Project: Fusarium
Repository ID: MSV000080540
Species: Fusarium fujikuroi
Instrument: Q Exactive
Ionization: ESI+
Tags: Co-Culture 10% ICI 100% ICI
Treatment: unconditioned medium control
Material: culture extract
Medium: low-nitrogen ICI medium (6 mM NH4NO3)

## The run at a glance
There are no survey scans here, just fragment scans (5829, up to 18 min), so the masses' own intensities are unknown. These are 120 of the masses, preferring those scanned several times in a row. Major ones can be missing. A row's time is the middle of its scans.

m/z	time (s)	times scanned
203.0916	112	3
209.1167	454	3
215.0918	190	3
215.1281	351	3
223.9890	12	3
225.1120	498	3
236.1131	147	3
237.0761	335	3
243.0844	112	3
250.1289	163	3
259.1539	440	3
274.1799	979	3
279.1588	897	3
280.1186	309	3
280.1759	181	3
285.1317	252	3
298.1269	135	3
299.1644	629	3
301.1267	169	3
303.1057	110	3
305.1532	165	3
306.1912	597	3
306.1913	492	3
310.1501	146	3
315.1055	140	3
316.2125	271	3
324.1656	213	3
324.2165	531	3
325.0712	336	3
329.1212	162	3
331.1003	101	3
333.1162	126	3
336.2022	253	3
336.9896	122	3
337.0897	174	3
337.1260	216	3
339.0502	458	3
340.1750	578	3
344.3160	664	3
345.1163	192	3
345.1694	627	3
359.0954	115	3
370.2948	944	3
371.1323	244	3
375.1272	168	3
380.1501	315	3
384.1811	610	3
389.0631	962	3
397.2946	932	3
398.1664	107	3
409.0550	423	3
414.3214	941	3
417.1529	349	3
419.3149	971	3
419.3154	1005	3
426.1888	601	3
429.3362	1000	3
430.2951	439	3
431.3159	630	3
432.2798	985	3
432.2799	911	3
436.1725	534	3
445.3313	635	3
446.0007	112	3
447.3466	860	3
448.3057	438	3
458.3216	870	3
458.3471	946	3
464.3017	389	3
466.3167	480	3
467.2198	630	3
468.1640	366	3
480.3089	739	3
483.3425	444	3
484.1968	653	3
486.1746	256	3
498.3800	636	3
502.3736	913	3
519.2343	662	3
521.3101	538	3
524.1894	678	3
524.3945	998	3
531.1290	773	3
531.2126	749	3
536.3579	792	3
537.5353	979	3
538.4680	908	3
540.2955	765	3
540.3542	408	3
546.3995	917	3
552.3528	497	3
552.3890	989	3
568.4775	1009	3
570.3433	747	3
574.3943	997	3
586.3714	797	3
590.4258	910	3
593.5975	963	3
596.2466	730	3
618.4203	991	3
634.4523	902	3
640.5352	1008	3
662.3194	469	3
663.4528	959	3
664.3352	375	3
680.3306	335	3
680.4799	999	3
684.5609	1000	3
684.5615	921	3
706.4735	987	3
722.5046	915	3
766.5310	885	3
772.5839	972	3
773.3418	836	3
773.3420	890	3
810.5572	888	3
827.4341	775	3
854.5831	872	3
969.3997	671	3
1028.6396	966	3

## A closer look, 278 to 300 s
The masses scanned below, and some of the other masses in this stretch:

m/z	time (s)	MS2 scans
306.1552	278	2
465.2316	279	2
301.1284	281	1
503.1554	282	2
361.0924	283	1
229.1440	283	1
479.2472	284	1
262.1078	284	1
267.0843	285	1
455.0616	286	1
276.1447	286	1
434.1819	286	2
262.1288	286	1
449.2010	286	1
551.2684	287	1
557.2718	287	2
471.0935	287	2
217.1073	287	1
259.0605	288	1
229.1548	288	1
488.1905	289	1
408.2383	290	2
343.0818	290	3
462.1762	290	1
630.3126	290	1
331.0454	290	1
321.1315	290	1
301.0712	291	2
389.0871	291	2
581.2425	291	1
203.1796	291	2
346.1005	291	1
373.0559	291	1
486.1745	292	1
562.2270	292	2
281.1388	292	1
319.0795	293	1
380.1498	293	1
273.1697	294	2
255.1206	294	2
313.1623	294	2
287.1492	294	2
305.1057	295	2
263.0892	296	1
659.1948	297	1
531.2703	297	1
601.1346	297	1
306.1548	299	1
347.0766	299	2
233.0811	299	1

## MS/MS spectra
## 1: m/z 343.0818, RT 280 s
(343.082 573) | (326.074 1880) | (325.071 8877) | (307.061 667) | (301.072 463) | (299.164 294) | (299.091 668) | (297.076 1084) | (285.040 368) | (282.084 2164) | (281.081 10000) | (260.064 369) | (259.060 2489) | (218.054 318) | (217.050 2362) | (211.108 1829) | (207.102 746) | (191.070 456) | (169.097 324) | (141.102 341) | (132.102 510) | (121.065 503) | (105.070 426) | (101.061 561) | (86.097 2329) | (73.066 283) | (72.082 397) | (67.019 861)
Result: Fragments with one fitting formula: 132.102 C6H14NO2+, 121.065 C8H9O+, 101.061 C5H9O2+, 86.097 C5H12N+. Often a marker: 86.097 (leucine or isoleucine immonium); isomers are possible. No confident formula. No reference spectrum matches.

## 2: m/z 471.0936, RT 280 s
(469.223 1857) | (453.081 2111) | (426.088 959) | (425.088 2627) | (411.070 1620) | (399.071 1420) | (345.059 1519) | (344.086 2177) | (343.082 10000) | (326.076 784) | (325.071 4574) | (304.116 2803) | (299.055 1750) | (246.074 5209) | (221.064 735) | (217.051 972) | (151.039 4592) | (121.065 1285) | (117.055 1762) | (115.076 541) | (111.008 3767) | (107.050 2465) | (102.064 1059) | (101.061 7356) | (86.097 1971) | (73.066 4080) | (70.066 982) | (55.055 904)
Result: Mass differences fit CH2O2 to 425.088. Fragments with one fitting formula: 121.065 C8H9O+, 117.055 C5H9O3+, 115.076 C6H11O2+, 111.008 C5H3O3+, 107.050 C7H7O+, 101.061 C5H9O2+, 86.097 C5H12N+. Often a marker: 86.097 (leucine or isoleucine immonium); isomers are possible. No confident formula. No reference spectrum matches.

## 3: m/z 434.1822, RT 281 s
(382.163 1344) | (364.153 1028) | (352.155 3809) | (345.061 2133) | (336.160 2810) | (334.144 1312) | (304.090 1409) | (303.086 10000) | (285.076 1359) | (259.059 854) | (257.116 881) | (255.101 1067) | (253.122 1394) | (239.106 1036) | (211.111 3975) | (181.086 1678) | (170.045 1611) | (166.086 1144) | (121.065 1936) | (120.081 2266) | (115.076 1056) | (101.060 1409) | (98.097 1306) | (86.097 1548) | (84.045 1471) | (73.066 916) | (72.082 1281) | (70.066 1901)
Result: Fragments with one fitting formula: 121.065 C8H9O+, 120.081 C8H10N+, 115.076 C6H11O2+, 101.060 C5H9O2+, 98.097 C6H12N+, 86.097 C5H12N+, 84.045 C4H6NO+, 73.066 C4H9O+, 72.082 C4H10N+, 70.066 C4H8N+. Often a marker: 120.081 (phenylalanine immonium), 86.097 (leucine or isoleucine immonium), 70.066 (proline immonium); isomers are possible. No confident formula. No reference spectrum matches.

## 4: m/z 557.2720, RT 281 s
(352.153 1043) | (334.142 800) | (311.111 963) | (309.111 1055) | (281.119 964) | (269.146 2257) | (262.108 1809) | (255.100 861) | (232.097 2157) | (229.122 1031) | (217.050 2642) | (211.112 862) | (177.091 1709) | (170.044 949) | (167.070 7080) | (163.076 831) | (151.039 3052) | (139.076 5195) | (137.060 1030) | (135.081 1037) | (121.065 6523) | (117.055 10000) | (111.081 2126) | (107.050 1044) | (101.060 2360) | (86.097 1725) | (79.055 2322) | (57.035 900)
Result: Fragments with one fitting formula: 135.081 C9H11O+, 121.065 C8H9O+, 117.055 C5H9O3+, 111.081 C7H11O+, 107.050 C7H7O+, 101.060 C5H9O2+, 86.097 C5H12N+, 79.055 C6H7+. Often a marker: 86.097 (leucine or isoleucine immonium); isomers are possible. No confident formula. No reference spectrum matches.

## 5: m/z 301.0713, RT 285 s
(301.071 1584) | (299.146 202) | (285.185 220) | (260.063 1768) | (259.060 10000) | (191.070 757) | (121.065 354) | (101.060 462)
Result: Ion formula probably C16H13O6+.
Annotated peaks:
- 301.071 = C16H13O6+ precursor
- 259.060 = C14H11O5+ loss of C2H2O

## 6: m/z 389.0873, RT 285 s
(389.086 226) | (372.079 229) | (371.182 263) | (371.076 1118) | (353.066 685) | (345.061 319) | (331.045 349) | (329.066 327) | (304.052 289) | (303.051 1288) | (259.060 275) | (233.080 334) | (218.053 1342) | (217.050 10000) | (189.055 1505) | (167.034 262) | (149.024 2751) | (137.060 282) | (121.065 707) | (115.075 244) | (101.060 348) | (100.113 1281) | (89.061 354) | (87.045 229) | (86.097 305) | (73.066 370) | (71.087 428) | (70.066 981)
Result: Fragments with one fitting formula: 121.065 C8H9O+, 100.113 C6H14N+. No confident formula. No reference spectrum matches.

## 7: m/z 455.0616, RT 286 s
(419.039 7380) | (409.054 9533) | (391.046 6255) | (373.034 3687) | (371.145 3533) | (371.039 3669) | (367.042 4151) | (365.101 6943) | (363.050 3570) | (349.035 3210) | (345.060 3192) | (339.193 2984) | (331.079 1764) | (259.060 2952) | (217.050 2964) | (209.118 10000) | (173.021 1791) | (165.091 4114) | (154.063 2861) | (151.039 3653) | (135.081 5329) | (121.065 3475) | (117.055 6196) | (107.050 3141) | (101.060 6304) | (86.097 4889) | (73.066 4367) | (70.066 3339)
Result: Mass differences fit CH2O2 + H2O to 391.046. Fragments with one fitting formula: 135.081 C9H11O+, 121.065 C8H9O+, 117.055 C5H9O3+, 107.050 C7H7O+, 101.060 C5H9O2+, 86.097 C5H12N+, 73.066 C4H9O+, 70.066 C4H8N+. Often a marker: 86.097 (leucine or isoleucine immonium), 70.066 (proline immonium); isomers are possible. No confident formula. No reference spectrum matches.

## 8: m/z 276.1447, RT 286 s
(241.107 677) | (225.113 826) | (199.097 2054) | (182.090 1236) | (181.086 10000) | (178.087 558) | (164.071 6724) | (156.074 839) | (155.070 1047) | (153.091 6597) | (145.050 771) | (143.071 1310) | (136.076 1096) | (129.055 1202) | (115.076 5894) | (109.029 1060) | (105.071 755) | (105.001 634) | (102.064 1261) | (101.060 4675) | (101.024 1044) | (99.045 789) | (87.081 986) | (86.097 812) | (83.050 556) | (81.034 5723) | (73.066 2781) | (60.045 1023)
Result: Ion formula probably C12H22NO6+. This ion alone may not settle the call.
Annotated peaks:
- 241.107 = C12H17O5+ loss of H2O + NH3
- 199.097 = C10H15O4+ loss of C2H7NO2
- 181.086 = C10H13O3+
- 178.087 = C10H12NO2+
- 164.071 = C9H10NO2+
- 155.070 = C8H11O3+
- 153.091 = C9H13O2+
- 145.050 = C6H9O4+
- 143.071 = C7H11O3+
- 136.076 = C8H10NO+
- 129.055 = C6H9O3+
- 115.076 = C6H11O2+
- 109.029 = C6H5O2+
- 105.071 = C8H9+
- 101.060 = C5H9O2+
- 101.024 = C4H5O3+
- 99.045 = C5H7O2+
- 87.081 = C5H11O+
- 86.097 = C5H12N+
- 83.050 = C5H7O+
- 81.034 = C5H5O+
- 73.066 = C4H9O+
- 60.045 = C2H6NO+

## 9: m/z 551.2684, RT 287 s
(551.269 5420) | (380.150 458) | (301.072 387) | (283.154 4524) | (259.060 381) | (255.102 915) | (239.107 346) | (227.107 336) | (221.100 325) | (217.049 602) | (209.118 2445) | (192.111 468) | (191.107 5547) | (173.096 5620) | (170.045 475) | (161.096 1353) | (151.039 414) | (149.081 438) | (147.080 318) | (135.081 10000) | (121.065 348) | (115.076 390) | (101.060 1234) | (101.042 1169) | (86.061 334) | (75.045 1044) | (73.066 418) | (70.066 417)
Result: Fragments with one fitting formula: 135.081 C9H11O+, 101.060 C5H9O2+, 75.045 C3H7O2+. No confident formula. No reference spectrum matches.

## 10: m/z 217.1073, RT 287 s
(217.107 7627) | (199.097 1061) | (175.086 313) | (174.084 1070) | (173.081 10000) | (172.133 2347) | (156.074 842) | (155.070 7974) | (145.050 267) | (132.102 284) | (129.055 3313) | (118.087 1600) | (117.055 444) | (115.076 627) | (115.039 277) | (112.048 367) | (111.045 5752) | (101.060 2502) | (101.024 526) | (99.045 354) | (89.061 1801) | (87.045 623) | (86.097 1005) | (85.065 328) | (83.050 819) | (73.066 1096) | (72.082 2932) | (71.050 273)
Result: Formula C10H16O5 ([M+H]+), rings plus double bonds: 3. No structure assigned.
Annotated peaks:
- 217.107 = C10H17O5+ precursor
- 199.097 = C10H15O4+ loss of H2O
- 173.081 = C8H13O4+ loss of C2H4O
- 155.070 = C8H11O3+ loss of C2H6O2
- 129.055 = C6H9O3+ loss of C4H8O2
- 117.055 = C5H9O3+
- 115.076 = C6H11O2+
- 111.045 = C6H7O2+
- 101.060 = C5H9O2+
- 101.024 = C4H5O3+
- 89.061 = C4H9O2+
- 87.045 = C4H7O2+
- 83.050 = C5H7O+
- 73.066 = C4H9O+

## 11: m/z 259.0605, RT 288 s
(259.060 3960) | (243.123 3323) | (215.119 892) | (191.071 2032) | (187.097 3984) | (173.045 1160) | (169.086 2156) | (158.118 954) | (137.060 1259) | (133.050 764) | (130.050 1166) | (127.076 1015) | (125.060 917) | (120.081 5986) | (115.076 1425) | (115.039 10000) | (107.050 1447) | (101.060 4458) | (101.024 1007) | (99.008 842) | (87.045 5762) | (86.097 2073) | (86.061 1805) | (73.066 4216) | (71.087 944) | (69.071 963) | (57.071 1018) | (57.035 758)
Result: Fragments with one fitting formula: 130.050 C5H8NO3+, 107.050 C7H7O+, 101.060 C5H9O2+, 101.024 C4H5O3+, 99.008 C4H3O3+, 87.045 C4H7O2+, 86.061 C4H8NO+, 73.066 C4H9O+, 71.087 C5H11+. No confident formula. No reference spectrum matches.

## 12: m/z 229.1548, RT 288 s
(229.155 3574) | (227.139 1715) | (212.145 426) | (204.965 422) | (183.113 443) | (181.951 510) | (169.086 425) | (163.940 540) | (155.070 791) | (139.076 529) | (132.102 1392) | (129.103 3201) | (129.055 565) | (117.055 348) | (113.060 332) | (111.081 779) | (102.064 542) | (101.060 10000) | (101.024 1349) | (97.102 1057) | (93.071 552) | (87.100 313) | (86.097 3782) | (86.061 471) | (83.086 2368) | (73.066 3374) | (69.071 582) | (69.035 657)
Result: Ion formula C11H21N2O3+; adduct and structure open. This ion alone may not settle the call.
Annotated peaks:
- 229.155 = C11H21N2O3+ precursor
- 183.113 = C9H15N2O2+ loss of C2H6O
- 169.086 = C9H13O3+ loss of C2H8N2
- 155.070 = C8H11O3+ loss of C3H10N2
- 139.076 = C8H11O2+ loss of C3H10N2O
- 132.102 = C6H14NO2+ loss of C5H7NO
- 129.103 = C6H13N2O+
- 129.055 = C6H9O3+
- 111.081 = C7H11O+
- 101.060 = C5H9O2+
- 101.024 = C4H5O3+
- 97.102 = C7H13+
- 93.071 = C7H9+
- 86.097 = C5H12N+
- 86.061 = C4H8NO+
- 83.086 = C6H11+
- 73.066 = C4H9O+
- 69.071 = C5H9+
- 69.035 = C4H5O+

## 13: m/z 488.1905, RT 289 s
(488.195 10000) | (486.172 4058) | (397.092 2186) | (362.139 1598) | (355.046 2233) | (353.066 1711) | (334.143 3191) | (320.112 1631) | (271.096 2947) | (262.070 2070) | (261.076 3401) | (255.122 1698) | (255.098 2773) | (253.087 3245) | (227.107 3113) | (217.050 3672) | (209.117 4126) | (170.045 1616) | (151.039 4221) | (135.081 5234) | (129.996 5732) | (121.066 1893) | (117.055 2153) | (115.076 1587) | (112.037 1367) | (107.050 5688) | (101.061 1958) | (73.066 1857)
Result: Fragments with one fitting formula: 135.081 C9H11O+, 121.066 C8H9O+, 117.055 C5H9O3+, 115.076 C6H11O2+, 107.050 C7H7O+, 101.061 C5H9O2+. No confident formula. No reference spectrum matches.

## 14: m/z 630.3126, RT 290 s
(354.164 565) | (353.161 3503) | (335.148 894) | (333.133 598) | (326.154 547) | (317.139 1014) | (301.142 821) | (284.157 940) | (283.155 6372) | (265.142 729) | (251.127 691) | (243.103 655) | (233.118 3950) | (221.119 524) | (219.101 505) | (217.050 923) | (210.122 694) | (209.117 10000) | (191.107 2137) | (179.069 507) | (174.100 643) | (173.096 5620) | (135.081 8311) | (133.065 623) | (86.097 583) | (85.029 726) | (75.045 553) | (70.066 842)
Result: Fragments with one fitting formula: 135.081 C9H11O+, 86.097 C5H12N+, 85.029 C4H5O2+, 70.066 C4H8N+. No confident formula. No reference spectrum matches.

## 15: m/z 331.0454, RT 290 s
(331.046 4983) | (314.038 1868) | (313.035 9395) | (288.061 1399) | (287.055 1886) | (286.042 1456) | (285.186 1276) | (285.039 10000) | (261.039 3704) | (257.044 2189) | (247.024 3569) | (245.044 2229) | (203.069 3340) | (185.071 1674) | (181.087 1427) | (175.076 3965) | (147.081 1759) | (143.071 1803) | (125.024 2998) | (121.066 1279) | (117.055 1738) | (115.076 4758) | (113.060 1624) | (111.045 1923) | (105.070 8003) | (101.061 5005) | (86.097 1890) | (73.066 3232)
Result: Formula only (level 4): ion C16H11O8+; adduct uncertain.
Annotated peaks:
- 331.046 = C16H11O8+ precursor
- 313.035 = C16H9O7+ loss of H2O
- 287.055 = C15H11O6+ loss of CO2
- 285.039 = C15H9O6+ loss of CH2O2
- 261.039 = C13H9O6+ loss of C3H2O2
- 247.024 = C12H7O6+ loss of C4H4O2
- 245.044 = C13H9O5+ loss of C3H2O3
- 125.024 = C6H5O3+

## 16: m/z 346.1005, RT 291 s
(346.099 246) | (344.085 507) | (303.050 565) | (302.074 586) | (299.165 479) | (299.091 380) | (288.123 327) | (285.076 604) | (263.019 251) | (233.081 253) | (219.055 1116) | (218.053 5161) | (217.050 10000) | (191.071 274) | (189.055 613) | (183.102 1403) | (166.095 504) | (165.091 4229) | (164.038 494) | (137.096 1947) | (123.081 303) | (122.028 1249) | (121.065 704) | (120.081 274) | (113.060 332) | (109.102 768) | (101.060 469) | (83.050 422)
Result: Fragments with one fitting formula: 137.096 C9H13O+, 121.065 C8H9O+, 109.102 C8H13+. No confident formula. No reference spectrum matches.

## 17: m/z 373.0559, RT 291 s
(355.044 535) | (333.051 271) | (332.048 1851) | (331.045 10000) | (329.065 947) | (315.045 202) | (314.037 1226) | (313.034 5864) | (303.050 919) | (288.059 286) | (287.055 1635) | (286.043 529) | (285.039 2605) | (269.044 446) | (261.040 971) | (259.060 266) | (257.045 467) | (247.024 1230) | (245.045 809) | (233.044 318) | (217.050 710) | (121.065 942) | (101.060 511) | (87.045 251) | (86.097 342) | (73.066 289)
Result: Ion formula probably C18H13O9+.
Annotated peaks:
- 355.044 = C18H11O8+ loss of H2O
- 331.045 = C16H11O8+ loss of C2H2O
- 329.065 = C17H13O7+ loss of CO2
- 313.034 = C16H9O7+ loss of C2H4O2
- 303.050 = C15H11O7+ loss of C3H2O2
- 287.055 = C15H11O6+ loss of C3H2O3
- 285.039 = C15H9O6+ loss of C3H4O3
- 261.040 = C13H9O6+
- 257.045 = C14H9O5+
- 247.024 = C12H7O6+
- 245.045 = C13H9O5+
- 217.050 = C12H9O4+

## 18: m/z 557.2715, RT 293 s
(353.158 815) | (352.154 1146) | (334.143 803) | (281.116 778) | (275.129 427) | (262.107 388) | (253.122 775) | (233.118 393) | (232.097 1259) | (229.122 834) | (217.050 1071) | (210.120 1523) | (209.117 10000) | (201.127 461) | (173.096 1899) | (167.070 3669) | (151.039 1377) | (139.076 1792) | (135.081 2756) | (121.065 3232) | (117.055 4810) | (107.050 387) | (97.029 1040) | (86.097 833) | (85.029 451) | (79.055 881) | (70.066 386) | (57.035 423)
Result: Fragments with one fitting formula: 135.081 C9H11O+, 121.065 C8H9O+, 117.055 C5H9O3+, 97.029 C5H5O2+, 86.097 C5H12N+, 79.055 C6H7+. Ranked ion formulas (unconfirmed): C26H41N2O11+, score 0.12. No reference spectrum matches.

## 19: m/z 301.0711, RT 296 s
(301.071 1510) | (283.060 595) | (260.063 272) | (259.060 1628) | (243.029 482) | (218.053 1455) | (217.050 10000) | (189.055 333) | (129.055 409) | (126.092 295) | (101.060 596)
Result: Ion formula probably C16H13O6+.
Annotated peaks:
- 301.071 = C16H13O6+ precursor
- 283.060 = C16H11O5+ loss of H2O
- 259.060 = C14H11O5+ loss of C2H2O
- 243.029 = C13H7O5+ loss of C3H6O
- 217.050 = C12H9O4+ loss of C4H4O2

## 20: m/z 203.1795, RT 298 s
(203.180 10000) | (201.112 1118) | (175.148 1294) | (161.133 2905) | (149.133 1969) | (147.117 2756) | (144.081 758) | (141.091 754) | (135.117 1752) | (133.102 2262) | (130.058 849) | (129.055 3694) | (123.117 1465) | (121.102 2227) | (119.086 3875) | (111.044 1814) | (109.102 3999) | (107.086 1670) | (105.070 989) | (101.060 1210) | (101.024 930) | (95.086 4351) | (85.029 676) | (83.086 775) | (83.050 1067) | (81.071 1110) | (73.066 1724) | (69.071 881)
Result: Ion formula C15H23+; adduct and structure open.
Annotated peaks:
- 203.180 = C15H23+ precursor
- 175.148 = C13H19+ loss of C2H4
- 161.133 = C12H17+ loss of C3H6
- 149.133 = C11H17+ loss of C4H6
- 147.117 = C11H15+ loss of C4H8
- 135.117 = C10H15+ loss of C5H8
- 133.102 = C10H13+ loss of C5H10
- 123.117 = C9H15+ loss of C6H8
- 121.102 = C9H13+ loss of C6H10
- 119.086 = C9H11+ loss of C6H12
- 109.102 = C8H13+ loss of C7H10
- 107.086 = C8H11+ loss of C7H12
- 105.070 = C8H9+ loss of C7H14
- 95.086 = C7H11+
- 83.086 = C6H11+
- 81.071 = C6H9+
- 69.071 = C5H9+

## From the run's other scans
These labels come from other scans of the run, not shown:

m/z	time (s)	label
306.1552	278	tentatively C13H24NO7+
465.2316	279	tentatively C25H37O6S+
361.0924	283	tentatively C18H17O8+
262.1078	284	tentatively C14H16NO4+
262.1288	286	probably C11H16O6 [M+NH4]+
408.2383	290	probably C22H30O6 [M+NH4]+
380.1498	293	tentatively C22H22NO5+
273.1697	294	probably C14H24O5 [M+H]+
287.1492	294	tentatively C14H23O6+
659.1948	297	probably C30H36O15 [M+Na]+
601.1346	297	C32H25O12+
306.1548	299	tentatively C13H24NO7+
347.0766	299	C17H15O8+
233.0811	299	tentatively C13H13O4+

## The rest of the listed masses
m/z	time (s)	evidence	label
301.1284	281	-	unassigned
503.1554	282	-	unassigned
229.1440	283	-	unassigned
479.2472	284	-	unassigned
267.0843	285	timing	probably [M+Na]+ of the molecule that gives 262.1288 (C11H16O6)
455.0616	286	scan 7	unassigned
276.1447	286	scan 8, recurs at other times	tentatively C12H22NO6+ (perhaps background, or a peak's tail)
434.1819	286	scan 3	unassigned
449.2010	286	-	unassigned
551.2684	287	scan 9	unassigned
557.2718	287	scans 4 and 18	unassigned
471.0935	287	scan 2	unassigned
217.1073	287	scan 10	probably C10H16O5 [M+H]+
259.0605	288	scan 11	unassigned
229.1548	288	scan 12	probably C11H21N2O3+
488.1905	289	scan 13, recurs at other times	unassigned (perhaps background, or a peak's tail)
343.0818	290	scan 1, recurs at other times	unassigned (perhaps background, or a peak's tail)
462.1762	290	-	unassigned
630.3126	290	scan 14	unassigned
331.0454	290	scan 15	C16H11O8+
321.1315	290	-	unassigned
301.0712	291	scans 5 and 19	tentatively C16H13O6+
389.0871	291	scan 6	unassigned
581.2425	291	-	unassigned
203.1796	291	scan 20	C15H23+
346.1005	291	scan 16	unassigned
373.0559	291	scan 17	tentatively C18H13O9+
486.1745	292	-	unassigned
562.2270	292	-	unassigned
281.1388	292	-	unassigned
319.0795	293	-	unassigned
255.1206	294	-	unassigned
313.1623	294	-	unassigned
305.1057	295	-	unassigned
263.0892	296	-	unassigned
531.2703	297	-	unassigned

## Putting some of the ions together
- At 286 s, 2 masses probably come from one molecule, C11H16O6: 262.1288 [M+NH4]+ and 267.0843 [M+Na]+.